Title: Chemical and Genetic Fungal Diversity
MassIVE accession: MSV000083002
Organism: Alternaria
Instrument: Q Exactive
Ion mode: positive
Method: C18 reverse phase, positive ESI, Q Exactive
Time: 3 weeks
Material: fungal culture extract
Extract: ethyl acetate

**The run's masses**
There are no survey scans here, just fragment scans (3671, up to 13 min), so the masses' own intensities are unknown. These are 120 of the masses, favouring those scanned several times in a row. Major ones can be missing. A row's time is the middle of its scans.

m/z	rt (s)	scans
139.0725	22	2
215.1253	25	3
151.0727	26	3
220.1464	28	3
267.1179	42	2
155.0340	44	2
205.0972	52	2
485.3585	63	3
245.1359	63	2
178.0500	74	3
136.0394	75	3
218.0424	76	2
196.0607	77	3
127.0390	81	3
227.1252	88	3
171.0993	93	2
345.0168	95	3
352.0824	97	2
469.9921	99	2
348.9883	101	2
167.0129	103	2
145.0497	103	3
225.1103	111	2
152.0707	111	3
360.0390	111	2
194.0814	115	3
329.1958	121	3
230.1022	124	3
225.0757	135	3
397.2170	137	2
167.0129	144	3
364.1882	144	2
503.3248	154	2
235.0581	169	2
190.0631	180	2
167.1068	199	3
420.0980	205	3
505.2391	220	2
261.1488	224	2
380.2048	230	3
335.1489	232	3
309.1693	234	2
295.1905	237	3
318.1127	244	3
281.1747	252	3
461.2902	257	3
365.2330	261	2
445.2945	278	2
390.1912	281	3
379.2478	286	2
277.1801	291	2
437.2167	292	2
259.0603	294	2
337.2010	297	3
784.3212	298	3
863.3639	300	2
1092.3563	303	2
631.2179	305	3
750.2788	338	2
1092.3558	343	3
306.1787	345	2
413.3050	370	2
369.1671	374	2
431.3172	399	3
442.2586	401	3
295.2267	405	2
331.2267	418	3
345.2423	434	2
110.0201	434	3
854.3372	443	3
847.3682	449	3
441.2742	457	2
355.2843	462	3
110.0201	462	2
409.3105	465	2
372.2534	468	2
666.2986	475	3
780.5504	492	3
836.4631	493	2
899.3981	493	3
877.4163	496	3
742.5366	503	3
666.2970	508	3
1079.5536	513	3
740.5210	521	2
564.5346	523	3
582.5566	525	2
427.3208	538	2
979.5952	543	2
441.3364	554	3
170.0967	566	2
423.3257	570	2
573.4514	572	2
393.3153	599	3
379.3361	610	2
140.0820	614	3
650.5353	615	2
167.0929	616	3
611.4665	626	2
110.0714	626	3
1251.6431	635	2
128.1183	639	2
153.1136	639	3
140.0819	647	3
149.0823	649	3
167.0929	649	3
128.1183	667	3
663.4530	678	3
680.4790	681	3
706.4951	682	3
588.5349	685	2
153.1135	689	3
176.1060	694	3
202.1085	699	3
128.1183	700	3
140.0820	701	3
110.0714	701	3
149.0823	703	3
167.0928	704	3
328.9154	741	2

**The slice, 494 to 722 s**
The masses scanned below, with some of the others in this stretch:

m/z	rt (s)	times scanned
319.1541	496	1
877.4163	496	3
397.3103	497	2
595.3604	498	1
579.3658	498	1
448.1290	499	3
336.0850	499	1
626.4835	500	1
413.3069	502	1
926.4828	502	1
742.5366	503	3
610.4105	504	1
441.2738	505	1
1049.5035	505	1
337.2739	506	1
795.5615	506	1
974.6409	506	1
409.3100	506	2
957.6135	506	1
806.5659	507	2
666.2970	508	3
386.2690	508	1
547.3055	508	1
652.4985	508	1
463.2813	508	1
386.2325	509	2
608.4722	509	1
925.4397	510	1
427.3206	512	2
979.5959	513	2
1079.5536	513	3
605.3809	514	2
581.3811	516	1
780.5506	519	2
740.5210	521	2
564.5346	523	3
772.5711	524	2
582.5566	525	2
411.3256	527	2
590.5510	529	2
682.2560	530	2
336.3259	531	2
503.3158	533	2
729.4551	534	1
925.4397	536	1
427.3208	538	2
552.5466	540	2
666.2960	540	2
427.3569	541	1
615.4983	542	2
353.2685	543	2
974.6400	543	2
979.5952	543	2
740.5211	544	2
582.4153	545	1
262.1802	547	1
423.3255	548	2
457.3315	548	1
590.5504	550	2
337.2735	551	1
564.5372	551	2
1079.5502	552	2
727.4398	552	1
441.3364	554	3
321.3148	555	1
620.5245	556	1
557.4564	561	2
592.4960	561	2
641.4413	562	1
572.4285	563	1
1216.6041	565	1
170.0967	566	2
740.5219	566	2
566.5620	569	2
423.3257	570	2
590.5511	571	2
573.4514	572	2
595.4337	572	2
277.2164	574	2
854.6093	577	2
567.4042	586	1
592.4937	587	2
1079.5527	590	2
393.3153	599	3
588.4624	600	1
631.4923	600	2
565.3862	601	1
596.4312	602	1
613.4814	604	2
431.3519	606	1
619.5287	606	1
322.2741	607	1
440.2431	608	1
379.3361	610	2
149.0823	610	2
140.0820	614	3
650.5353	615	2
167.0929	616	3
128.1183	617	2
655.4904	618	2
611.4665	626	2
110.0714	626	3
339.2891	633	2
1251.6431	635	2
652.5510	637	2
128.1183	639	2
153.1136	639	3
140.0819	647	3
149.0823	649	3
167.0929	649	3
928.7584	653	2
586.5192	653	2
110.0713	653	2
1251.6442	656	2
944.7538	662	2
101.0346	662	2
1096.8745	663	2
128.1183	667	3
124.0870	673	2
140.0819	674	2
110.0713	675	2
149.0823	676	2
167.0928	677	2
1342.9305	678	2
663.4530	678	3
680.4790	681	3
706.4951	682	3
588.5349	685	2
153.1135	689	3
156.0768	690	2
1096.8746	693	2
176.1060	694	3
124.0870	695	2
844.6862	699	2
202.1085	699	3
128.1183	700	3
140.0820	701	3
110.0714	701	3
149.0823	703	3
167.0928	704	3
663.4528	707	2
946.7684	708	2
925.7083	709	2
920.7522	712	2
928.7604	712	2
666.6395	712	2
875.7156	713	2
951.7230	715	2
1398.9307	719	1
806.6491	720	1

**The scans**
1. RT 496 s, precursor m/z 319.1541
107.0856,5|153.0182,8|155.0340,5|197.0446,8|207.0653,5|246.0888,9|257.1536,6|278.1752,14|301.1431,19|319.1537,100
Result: Neutral losses: H2O to 301.1431. Likely formula C18H22O5 ([M+H]+, ion C18H23O5+). Estimated probability 0.82.

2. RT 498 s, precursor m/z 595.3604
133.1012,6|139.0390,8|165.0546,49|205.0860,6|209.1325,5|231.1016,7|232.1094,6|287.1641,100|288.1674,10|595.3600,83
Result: Tentative formulas, best first: C29H56O10P+ 0.62; C34H52NaO7+ 0.15. If right, neutral C29H55O10P, [M+H]+. Under C29H56O10P+: assigned product ions: 287.1641 C18H23O3+, 165.0546 C9H9O3+, 139.0390 C7H7O3+. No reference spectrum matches.

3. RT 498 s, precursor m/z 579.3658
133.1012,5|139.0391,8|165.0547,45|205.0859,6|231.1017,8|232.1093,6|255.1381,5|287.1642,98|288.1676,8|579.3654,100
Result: Low-mass fragments fit 139.0391 C7H7O3+. Tentative formulas, best first: C34H52NaO6+ 0.09. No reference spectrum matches.

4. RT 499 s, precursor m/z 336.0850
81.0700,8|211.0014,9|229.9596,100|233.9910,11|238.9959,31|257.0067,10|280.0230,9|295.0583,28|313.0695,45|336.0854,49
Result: Low-mass fragments fit 81.0700 C6H9+. No confident formula. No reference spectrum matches.

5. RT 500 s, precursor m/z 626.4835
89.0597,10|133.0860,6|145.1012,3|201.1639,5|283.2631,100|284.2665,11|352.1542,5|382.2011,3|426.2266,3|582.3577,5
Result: Fragments: 283.2631 C18H35O2+, 201.1639 C15H21+, 133.0860 C6H13O3+, 89.0597 C4H9O2+. Likely CCCCCCCCCCCCCCCC(=O)OCCOCCOCCOCCOCCOCCOCCOCCO or a close isomer (C32H64O10, [M+NH4]+). Estimated probability 0.77. Class: Fatty Acyls.

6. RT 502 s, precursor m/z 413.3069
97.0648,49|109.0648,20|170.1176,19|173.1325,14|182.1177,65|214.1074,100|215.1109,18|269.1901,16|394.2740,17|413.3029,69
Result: Fragments: 109.0648 C7H9O+, 97.0648 C6H9O+. Tentative composition C27H41O3+. Much of the strong signal is not assigned to this ion.

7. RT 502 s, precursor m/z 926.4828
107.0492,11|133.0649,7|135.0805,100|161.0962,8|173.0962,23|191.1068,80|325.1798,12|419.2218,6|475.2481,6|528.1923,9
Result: Assigned ions: 191.1068 C12H15O2+, 135.0805 C9H11O+. Tentatively CC(C)(c1ccc(OCC(O)COc2ccc(C(C)(C)c3ccc(OCC4CO4)cc3)cc2)cc1)c1ccc(OCC(O)COc2ccc(C(C)(C)c3ccc(OCC4CO4)cc3)cc2)cc1 (C57H64O10, [M+NH4]+). Estimated probability 0.65. Class: Benzene and substituted derivatives.
Structure candidates for C57H64O10 [M+NH4]+, most likely first:
  CC(C)(c1ccc(OCC(O)COc2ccc(C(C)(C)c3ccc(OCC4CO4)cc3)cc2)cc1)c1ccc(OCC(O)COc2ccc(C(C)(C)c3ccc(OCC4CO4)cc3)cc2)cc1 (0.65)
  none of these (0.35)

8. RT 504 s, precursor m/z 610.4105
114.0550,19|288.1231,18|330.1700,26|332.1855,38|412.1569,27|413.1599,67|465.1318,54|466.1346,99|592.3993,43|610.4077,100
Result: Neutral losses: H2O to 592.3993. Tentative composition C37H56NO6+. This scan alone may not settle the call.

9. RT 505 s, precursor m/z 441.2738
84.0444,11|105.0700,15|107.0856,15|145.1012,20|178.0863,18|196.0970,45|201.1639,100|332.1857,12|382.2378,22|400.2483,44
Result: Tentative composition C26H37N2O4+. This ion alone may not settle the call. Estimated probability 0.83.

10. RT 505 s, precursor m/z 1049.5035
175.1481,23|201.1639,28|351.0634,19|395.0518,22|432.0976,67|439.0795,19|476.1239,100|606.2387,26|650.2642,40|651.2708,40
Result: No confident formula. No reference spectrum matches.

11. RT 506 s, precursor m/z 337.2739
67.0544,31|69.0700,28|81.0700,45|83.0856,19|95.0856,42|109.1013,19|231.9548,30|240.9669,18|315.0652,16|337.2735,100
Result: Probably MG 18:2, C21H38O4, as [M+H-H2O]+. Estimated probability 0.73.

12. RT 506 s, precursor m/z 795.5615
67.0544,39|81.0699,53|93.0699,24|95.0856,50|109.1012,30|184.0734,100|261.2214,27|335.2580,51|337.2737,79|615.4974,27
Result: Neutral losses: C6H12O6 to 615.4974. Low-mass fragments fit 109.1012 C8H13+, 95.0856 C7H11+, 93.0699 C7H9+, 81.0699 C6H9+, 67.0544 C5H7+. No confident formula. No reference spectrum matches.

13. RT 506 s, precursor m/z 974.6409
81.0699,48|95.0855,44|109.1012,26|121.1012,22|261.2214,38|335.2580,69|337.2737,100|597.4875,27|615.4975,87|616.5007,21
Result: Low-mass fragments fit 121.1012 C9H13+, 109.1012 C8H13+, 95.0855 C7H11+, 81.0699 C6H9+. No confident formula. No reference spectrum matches.

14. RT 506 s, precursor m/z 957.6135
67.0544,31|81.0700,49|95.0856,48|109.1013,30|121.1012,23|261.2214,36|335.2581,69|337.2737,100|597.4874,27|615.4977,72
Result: Low-mass fragments fit 121.1012 C9H13+, 109.1013 C8H13+, 95.0856 C7H11+, 81.0700 C6H9+, 67.0544 C5H7+. No confident formula. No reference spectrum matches.

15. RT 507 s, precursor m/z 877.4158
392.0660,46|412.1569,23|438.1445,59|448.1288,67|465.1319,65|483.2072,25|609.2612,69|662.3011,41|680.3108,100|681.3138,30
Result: No confident formula. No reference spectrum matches.

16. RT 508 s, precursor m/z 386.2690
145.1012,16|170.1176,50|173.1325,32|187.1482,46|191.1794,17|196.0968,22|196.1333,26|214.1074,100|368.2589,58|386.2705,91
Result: Neutral losses: H2O to 368.2589. Likely formula C24H35NO3 ([M+H]+, ion C24H36NO3+). Estimated probability 0.81.

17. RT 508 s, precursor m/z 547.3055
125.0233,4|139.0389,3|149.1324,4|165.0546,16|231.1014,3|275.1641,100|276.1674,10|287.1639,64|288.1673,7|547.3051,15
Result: Tentative formulas, best first: C26H47N2O8S+ 0.21. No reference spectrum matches.

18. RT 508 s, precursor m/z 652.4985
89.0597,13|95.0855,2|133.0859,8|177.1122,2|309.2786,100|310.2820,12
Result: Tentatively CCCCCCCCC=CCCCCCCCC(=O)OCCOCCOCCOCCOCCOCCOCCOCCO or a related isomer (C34H66O10, [M+NH4]+). Estimated probability 0.59. Class: Fatty Acyls.

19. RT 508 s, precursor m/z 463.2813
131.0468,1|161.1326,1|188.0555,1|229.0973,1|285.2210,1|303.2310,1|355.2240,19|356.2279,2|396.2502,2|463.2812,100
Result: Likely formula C28H40O4 ([M+Na]+, ion C28H40NaO4+). Estimated probability 0.72.
Structure candidates for C28H40O4 [M+Na]+, most likely first:
  Jiangxienone, CC(C)C(C)C=CC(C)C1CCC2C(=CC(=O)OC3(C)CCC=CC3=O)C(=O)CCC21C (0.48)
  none of these (0.52)

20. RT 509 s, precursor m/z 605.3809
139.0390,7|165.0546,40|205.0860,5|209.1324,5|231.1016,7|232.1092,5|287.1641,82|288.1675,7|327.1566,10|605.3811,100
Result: Likely formula C36H54O6 ([M+Na]+, ion C36H54NaO6+). This scan alone may not settle the call. Estimated probability 0.72.

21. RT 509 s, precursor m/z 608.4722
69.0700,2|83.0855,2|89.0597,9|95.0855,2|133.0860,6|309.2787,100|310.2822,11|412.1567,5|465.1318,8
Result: Likely formula C32H62O9 ([M+NH4]+, ion C32H66NO9+). Estimated probability 0.99. Class: Fatty Acyls.
Structure candidates for C32H62O9 [M+NH4]+, most likely first:
  CCCCCCCCC=CCCCCCCCC(=O)OCCOCCOCCOCCOCCOCCOCCO (in silico) (0.17)
  none of these (0.83)

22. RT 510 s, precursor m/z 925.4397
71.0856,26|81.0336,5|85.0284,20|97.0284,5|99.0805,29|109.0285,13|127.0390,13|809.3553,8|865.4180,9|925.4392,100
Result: Likely formula C44H70O19 ([M+Na]+, ion C44H70NaO19+). Estimated probability 0.93.

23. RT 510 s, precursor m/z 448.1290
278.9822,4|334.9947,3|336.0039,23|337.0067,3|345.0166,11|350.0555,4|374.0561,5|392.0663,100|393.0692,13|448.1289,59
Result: Likely metal adduct ion. Estimated probability 0.50.

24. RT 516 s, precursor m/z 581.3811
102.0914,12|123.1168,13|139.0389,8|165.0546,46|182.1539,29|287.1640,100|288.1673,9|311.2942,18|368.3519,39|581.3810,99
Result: Low-mass fragments fit 139.0389 C7H7O3+, 123.1168 C9H15+, 102.0914 C5H12NO+. No confident formula. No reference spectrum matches.

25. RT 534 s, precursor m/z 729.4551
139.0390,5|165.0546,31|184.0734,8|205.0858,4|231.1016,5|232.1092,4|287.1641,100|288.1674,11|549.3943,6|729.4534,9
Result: Low-mass fragments fit 139.0390 C7H7O3+. No confident formula. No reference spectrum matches.

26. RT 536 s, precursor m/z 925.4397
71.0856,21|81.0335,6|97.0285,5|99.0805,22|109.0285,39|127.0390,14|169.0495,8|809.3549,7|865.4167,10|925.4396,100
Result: Likely formula C44H70O19 ([M+Na]+, ion C44H70NaO19+). Estimated probability 0.91.

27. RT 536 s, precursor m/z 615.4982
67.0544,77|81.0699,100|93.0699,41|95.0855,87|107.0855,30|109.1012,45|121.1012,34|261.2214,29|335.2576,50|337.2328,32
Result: Assigned ions: 95.0855 C7H11+, 81.0699 C6H9+. Composition C39H67O5+; not identified further. Estimated probability 0.99. Class: Glycerolipids.

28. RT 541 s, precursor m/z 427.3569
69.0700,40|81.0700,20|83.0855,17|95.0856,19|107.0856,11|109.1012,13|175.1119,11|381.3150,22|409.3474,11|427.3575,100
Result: Fragment formulas: 381.3150 C27H41O+, 81.0700 C6H9+, 69.0700 C5H9+. Likely formula C29H46O2 ([M+H]+, ion C29H47O2+). Estimated probability 0.92. Class: Steroids and steroid derivatives.

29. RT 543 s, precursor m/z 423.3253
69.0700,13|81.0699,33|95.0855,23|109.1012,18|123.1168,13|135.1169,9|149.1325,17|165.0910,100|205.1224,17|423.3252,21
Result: Peaks explained: 165.0910 C10H13O2+, 95.0855 C7H11+, 81.0699 C6H9+. Composition C29H43O2+; not identified further. Estimated probability 1.00. Class: Prenol lipids.

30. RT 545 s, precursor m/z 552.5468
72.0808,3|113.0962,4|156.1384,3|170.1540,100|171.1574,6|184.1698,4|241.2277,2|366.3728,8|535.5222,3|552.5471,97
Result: Likely formula C34H69N3O2 ([M+H]+, ion C34H70N3O2+). Estimated probability 0.81. Class: Fatty Acyls.
Structure candidates for C34H69N3O2 [M+H]+, most likely first:
  CCCCCCCCCCCCCCCCCCCC(=O)NCCCCNCCCNC(=O)CCCCCC (in silico) (0.12)
  none of these (0.88)

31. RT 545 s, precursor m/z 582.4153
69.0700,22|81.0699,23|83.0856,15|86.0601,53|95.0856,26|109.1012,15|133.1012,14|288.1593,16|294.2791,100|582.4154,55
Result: Assigned product ions: 294.2791 C19H36NO+, 95.0856 C7H11+, 86.0601 C4H8NO+. Tentative composition C36H56NO5+. Estimated probability 0.59.

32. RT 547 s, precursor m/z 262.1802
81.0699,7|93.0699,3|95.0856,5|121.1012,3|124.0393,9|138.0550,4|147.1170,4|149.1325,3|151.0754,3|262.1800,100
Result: Assigned ions: 124.0393 C6H6NO2+, 95.0856 C7H11+, 81.0699 C6H9+. Composition C16H24NO2+; not identified further. Estimated probability 1.00.

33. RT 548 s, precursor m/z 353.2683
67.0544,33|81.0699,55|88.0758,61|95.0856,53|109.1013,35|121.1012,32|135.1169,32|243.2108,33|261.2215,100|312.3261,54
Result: Fragment formulas: 261.2215 C18H29O+, 95.0856 C7H11+, 81.0699 C6H9+. Composition C21H37O4+; not identified further. Estimated probability 1.00. Class: Fatty Acyls.

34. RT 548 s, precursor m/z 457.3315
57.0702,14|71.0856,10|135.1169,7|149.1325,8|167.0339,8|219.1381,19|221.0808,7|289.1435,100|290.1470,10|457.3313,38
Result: Assigned ions: 289.1435 C17H21O4+, 219.1381 C14H19O2+, 71.0856 C5H11+, 57.0702 C4H9+. Tentative composition C29H45O4+. Estimated probability 0.65.

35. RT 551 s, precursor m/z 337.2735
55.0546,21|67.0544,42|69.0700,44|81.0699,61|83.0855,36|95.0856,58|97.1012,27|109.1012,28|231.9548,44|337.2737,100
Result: Composition C21H37O3+; not identified further. Estimated probability 1.00.

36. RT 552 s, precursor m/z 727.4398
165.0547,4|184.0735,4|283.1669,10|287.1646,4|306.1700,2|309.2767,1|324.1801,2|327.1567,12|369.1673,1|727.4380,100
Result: No confident formula. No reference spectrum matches.

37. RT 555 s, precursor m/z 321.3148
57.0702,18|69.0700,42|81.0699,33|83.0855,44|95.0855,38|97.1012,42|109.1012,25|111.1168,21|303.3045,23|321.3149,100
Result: Composition C22H41O+; not identified further. Estimated probability 1.00. Class: Fatty Acyls.

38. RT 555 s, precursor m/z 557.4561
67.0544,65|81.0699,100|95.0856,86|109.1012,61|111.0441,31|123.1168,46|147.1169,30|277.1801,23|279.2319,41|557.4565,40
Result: Composition C36H61O4+; not identified further. Estimated probability 1.00. Class: Fatty Acyls.

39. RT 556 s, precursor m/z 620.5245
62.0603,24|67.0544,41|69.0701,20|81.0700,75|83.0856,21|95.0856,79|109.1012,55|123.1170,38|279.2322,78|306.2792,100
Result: Tentative composition C38H70NO5+. Estimated probability 0.81.

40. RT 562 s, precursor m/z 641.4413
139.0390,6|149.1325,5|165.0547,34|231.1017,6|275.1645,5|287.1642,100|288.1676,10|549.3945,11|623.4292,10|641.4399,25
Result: C39H61O7+ fits the precursor's mass; [M+H]+ of C39H60O7. Structure not assigned.

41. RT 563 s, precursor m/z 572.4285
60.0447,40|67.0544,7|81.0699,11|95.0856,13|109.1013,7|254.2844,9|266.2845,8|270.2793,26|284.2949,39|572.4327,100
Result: Fragment formulas: 284.2949 C18H38NO+, 270.2793 C17H36NO+, 95.0856 C7H11+, 60.0447 C2H6NO+. Tentative composition C35H58NO5+. Estimated probability 0.74.

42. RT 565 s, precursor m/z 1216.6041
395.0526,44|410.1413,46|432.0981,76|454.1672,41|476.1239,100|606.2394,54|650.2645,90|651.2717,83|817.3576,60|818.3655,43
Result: No confident formula. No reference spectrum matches.

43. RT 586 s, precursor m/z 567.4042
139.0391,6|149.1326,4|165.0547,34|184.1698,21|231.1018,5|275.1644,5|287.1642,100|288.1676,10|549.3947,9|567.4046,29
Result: Tentative composition C36H55O5+. Estimated probability 0.79.

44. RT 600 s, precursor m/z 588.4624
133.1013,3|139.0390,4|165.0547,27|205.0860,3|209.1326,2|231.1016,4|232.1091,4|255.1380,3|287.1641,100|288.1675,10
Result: Fragment formulas: 287.1641 C18H23O3+, 165.0547 C9H9O3+. Likely formula C36H58O5 ([M+NH4]+, ion C36H62NO5+). Estimated probability 0.88.

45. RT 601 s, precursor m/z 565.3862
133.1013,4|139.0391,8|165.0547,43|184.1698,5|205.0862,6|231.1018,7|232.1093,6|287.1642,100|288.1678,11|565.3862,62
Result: Tentative composition C34H54NaO5+. This ion alone may not settle the call. Estimated probability 0.57.

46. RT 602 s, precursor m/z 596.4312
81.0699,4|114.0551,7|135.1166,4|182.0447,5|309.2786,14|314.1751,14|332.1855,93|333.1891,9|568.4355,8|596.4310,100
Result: Fragment formulas: 568.4355 C36H58NO4+, 332.1855 C19H26NO4+, 314.1751 C19H24NO3+, 309.2786 C20H37O2+, 182.0447 C8H8NO4+, 114.0551 C5H8NO2+. Tentative composition C37H58NO5+. Estimated probability 0.76.

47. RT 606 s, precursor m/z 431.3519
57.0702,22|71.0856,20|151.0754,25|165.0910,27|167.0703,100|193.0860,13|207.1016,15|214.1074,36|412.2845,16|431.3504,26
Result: Likely formula C28H46O3 ([M+H]+, ion C28H47O3+). This scan alone may not settle the call. Estimated probability 0.71.
Structure candidates for C28H46O3 [M+H]+, most likely first:
  CC(=CCC1=C(O)C(C)=C(C)C(=O)C1=O)CCCC(C)CCCC(C)CCCC(C)C (0.23)
  CC1=C(C)C2=C(CCC(C)(CCCC(C)CCCC(C)CCCC(C)C)O2)C(=O)C1=O (0.17)
  2-hexadecyl-2,7,8-trimethyl-3,4-dihydrochromene-5,6-dione, CCCCCCCCCCCCCCCCC1(C)CCC2=C(O1)C(C)=C(C)C(=O)C2=O (0.03)
  none of these (0.57)

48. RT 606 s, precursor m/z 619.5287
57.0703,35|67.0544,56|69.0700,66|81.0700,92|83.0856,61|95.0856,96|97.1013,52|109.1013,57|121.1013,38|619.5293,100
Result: Tentative composition C39H71O5+. Estimated probability 0.82.

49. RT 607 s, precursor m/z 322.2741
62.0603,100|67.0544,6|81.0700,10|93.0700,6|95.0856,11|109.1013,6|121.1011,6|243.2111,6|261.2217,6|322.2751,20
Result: Tentatively the lipid NAE 18:3 (C20H35NO2, [M+H]+). Estimated probability 0.97.

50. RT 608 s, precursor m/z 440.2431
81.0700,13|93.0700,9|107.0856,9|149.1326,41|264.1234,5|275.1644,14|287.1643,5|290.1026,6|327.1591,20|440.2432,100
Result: Tentative composition C26H34NO5+. Estimated probability 0.65.

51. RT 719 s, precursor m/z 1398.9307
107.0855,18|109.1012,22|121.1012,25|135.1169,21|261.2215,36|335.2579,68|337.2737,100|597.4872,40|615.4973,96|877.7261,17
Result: Low-mass fragments fit 135.1169 C10H15+, 121.1012 C9H13+, 109.1012 C8H13+, 107.0855 C8H11+. No confident formula. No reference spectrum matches.

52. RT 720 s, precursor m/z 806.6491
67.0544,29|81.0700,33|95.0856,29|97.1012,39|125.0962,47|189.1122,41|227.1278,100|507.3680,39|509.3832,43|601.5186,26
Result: Tentative composition C48H88NO8+.

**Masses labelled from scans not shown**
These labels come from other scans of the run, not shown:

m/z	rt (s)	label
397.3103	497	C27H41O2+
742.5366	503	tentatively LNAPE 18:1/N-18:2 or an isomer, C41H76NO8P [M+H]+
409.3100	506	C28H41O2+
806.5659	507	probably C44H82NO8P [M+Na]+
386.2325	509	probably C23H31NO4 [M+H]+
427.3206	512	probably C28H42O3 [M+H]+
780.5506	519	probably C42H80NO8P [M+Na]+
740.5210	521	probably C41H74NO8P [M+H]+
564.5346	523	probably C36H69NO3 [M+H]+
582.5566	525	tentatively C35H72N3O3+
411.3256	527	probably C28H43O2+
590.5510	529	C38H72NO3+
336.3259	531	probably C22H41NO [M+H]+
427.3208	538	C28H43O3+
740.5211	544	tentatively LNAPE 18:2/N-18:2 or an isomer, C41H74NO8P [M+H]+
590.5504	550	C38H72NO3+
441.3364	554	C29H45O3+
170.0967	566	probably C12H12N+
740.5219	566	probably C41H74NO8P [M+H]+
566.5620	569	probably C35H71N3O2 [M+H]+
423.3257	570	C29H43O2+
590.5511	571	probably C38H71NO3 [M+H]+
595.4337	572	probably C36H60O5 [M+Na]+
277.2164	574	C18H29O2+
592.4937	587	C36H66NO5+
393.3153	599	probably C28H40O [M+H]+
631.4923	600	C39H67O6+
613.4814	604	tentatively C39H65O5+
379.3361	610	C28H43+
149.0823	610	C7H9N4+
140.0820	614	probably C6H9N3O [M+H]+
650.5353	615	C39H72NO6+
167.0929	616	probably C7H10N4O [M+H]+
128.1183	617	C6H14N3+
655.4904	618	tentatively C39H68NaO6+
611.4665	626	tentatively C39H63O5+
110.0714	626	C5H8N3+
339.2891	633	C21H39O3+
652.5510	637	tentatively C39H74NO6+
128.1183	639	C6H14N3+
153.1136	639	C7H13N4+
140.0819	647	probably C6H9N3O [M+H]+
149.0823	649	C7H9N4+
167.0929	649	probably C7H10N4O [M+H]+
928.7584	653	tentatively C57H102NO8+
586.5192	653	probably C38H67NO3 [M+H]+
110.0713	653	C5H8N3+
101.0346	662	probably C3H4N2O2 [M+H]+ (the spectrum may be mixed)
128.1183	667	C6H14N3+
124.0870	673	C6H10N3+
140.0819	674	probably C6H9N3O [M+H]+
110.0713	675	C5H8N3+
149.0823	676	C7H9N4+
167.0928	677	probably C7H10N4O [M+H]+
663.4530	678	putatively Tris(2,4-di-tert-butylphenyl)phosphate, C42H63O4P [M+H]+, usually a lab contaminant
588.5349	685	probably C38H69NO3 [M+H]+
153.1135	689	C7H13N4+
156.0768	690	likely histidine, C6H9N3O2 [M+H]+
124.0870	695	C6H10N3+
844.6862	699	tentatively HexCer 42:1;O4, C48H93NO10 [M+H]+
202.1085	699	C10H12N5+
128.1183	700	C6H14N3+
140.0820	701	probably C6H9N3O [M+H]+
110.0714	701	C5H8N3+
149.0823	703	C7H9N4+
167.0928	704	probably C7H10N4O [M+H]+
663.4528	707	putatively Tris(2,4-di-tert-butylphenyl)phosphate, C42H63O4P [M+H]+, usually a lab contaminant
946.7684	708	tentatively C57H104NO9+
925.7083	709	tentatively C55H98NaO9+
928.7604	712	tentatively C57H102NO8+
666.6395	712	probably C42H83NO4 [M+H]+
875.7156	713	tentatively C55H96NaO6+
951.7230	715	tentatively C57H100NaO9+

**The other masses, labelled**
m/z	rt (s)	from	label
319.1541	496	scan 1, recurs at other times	probably C18H22O5 [M+H]+ (perhaps background, or a peak's tail)
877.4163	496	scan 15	unknown
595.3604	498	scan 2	unknown
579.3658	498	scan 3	unknown
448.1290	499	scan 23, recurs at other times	probably a metal adduct ion (perhaps background, or a peak's tail)
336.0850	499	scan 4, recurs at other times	unknown (perhaps background, or a peak's tail)
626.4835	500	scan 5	likely CCCCCCCCCCCCCCCC(=O)OCCOCCOCCOCCOCCOCCOCCOCCO or an isomer, C32H64O10 [M+NH4]+, usually a lab contaminant
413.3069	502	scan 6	tentatively C27H41O3+ (the spectrum may be mixed)
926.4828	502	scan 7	tentatively CC(C)(c1ccc(OCC(O)COc2ccc(C(C)(C)c3ccc(OCC4CO4)cc3)cc2)cc1)c1ccc(OCC(O)COc2ccc(C(C)(C)c3ccc(OCC4CO4)cc3)cc2)cc1, C57H64O10 [M+NH4]+, usually a lab contaminant
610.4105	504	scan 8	tentatively C37H56NO6+
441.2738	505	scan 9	tentatively C26H37N2O4+
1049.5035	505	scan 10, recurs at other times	unknown (perhaps background, or a peak's tail)
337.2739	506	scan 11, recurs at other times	likely MG 18:2, C21H38O4 [M+H-H2O]+ (perhaps background, or a peak's tail)
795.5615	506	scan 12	unknown
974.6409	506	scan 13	unknown
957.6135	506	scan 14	unknown
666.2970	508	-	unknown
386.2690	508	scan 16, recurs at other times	probably C24H35NO3 [M+H]+ (perhaps background, or a peak's tail)
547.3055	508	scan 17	unknown
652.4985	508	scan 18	tentatively CCCCCCCCC=CCCCCCCCC(=O)OCCOCCOCCOCCOCCOCCOCCOCCO or an isomer, C34H66O10 [M+NH4]+, usually a lab contaminant
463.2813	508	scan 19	probably C28H40O4 [M+Na]+
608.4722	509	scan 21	probably C32H62O9 [M+NH4]+
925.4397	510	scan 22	probably C44H70O19 [M+Na]+
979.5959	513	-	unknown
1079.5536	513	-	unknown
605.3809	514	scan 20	probably C36H54O6 [M+Na]+
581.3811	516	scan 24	unknown
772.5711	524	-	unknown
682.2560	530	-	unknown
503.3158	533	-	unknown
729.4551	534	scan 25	unknown
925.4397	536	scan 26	probably C44H70O19 [M+Na]+
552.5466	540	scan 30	probably C34H69N3O2 [M+H]+
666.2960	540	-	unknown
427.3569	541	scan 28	probably C29H46O2 [M+H]+
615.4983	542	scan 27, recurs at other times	C39H67O5+ (perhaps background, or a peak's tail)
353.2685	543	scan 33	C21H37O4+
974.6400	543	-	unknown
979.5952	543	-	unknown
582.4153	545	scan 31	tentatively C36H56NO5+
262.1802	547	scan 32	C16H24NO2+
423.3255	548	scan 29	C29H43O2+
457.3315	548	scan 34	tentatively C29H45O4+
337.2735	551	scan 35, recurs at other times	C21H37O3+ (perhaps background, or a peak's tail)
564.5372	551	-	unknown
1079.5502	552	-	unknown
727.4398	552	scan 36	unknown
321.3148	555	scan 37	C22H41O+
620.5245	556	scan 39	tentatively C38H70NO5+
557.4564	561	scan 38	C36H61O4+
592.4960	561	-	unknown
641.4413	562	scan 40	probably C39H60O7 [M+H]+
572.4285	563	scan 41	tentatively C35H58NO5+
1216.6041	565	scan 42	unknown
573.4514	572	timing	probably [M+H]+ of the molecule that gives 595.4337 (C36H60O5)
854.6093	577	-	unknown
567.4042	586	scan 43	tentatively C36H55O5+
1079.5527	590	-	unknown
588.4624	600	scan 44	probably C36H58O5 [M+NH4]+
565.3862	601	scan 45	tentatively C34H54NaO5+
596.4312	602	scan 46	tentatively C37H58NO5+
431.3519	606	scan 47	probably C28H46O3 [M+H]+
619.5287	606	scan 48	tentatively C39H71O5+
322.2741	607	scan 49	tentatively NAE 18:3, C20H35NO2 [M+H]+
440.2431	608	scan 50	tentatively C26H34NO5+
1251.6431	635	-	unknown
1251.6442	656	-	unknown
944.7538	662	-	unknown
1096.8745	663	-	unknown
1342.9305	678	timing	probably [2M+NH4]+ of the molecule that gives 663.4530 (putatively Tris(2,4-di-tert-butylphenyl)phosphate), usually a lab contaminant
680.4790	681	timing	probably [M+NH4]+ of the molecule that gives 663.4530 (putatively Tris(2,4-di-tert-butylphenyl)phosphate), usually a lab contaminant
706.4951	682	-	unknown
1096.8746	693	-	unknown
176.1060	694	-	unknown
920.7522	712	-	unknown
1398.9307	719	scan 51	unknown
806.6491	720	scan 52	tentatively C48H88NO8+

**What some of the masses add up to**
- At 572 s, 2 masses probably come from one molecule, C36H60O5: 595.4337 [M+Na]+ and 573.4514 [M+H]+.
- At 678 s, 3 masses probably come from one molecule, putatively Tris(2,4-di-tert-butylphenyl)phosphate (C42H63O4P), usually a lab contaminant: 663.4530 [M+H]+, 680.4790 [M+NH4]+ and 1342.9305 [2M+NH4]+.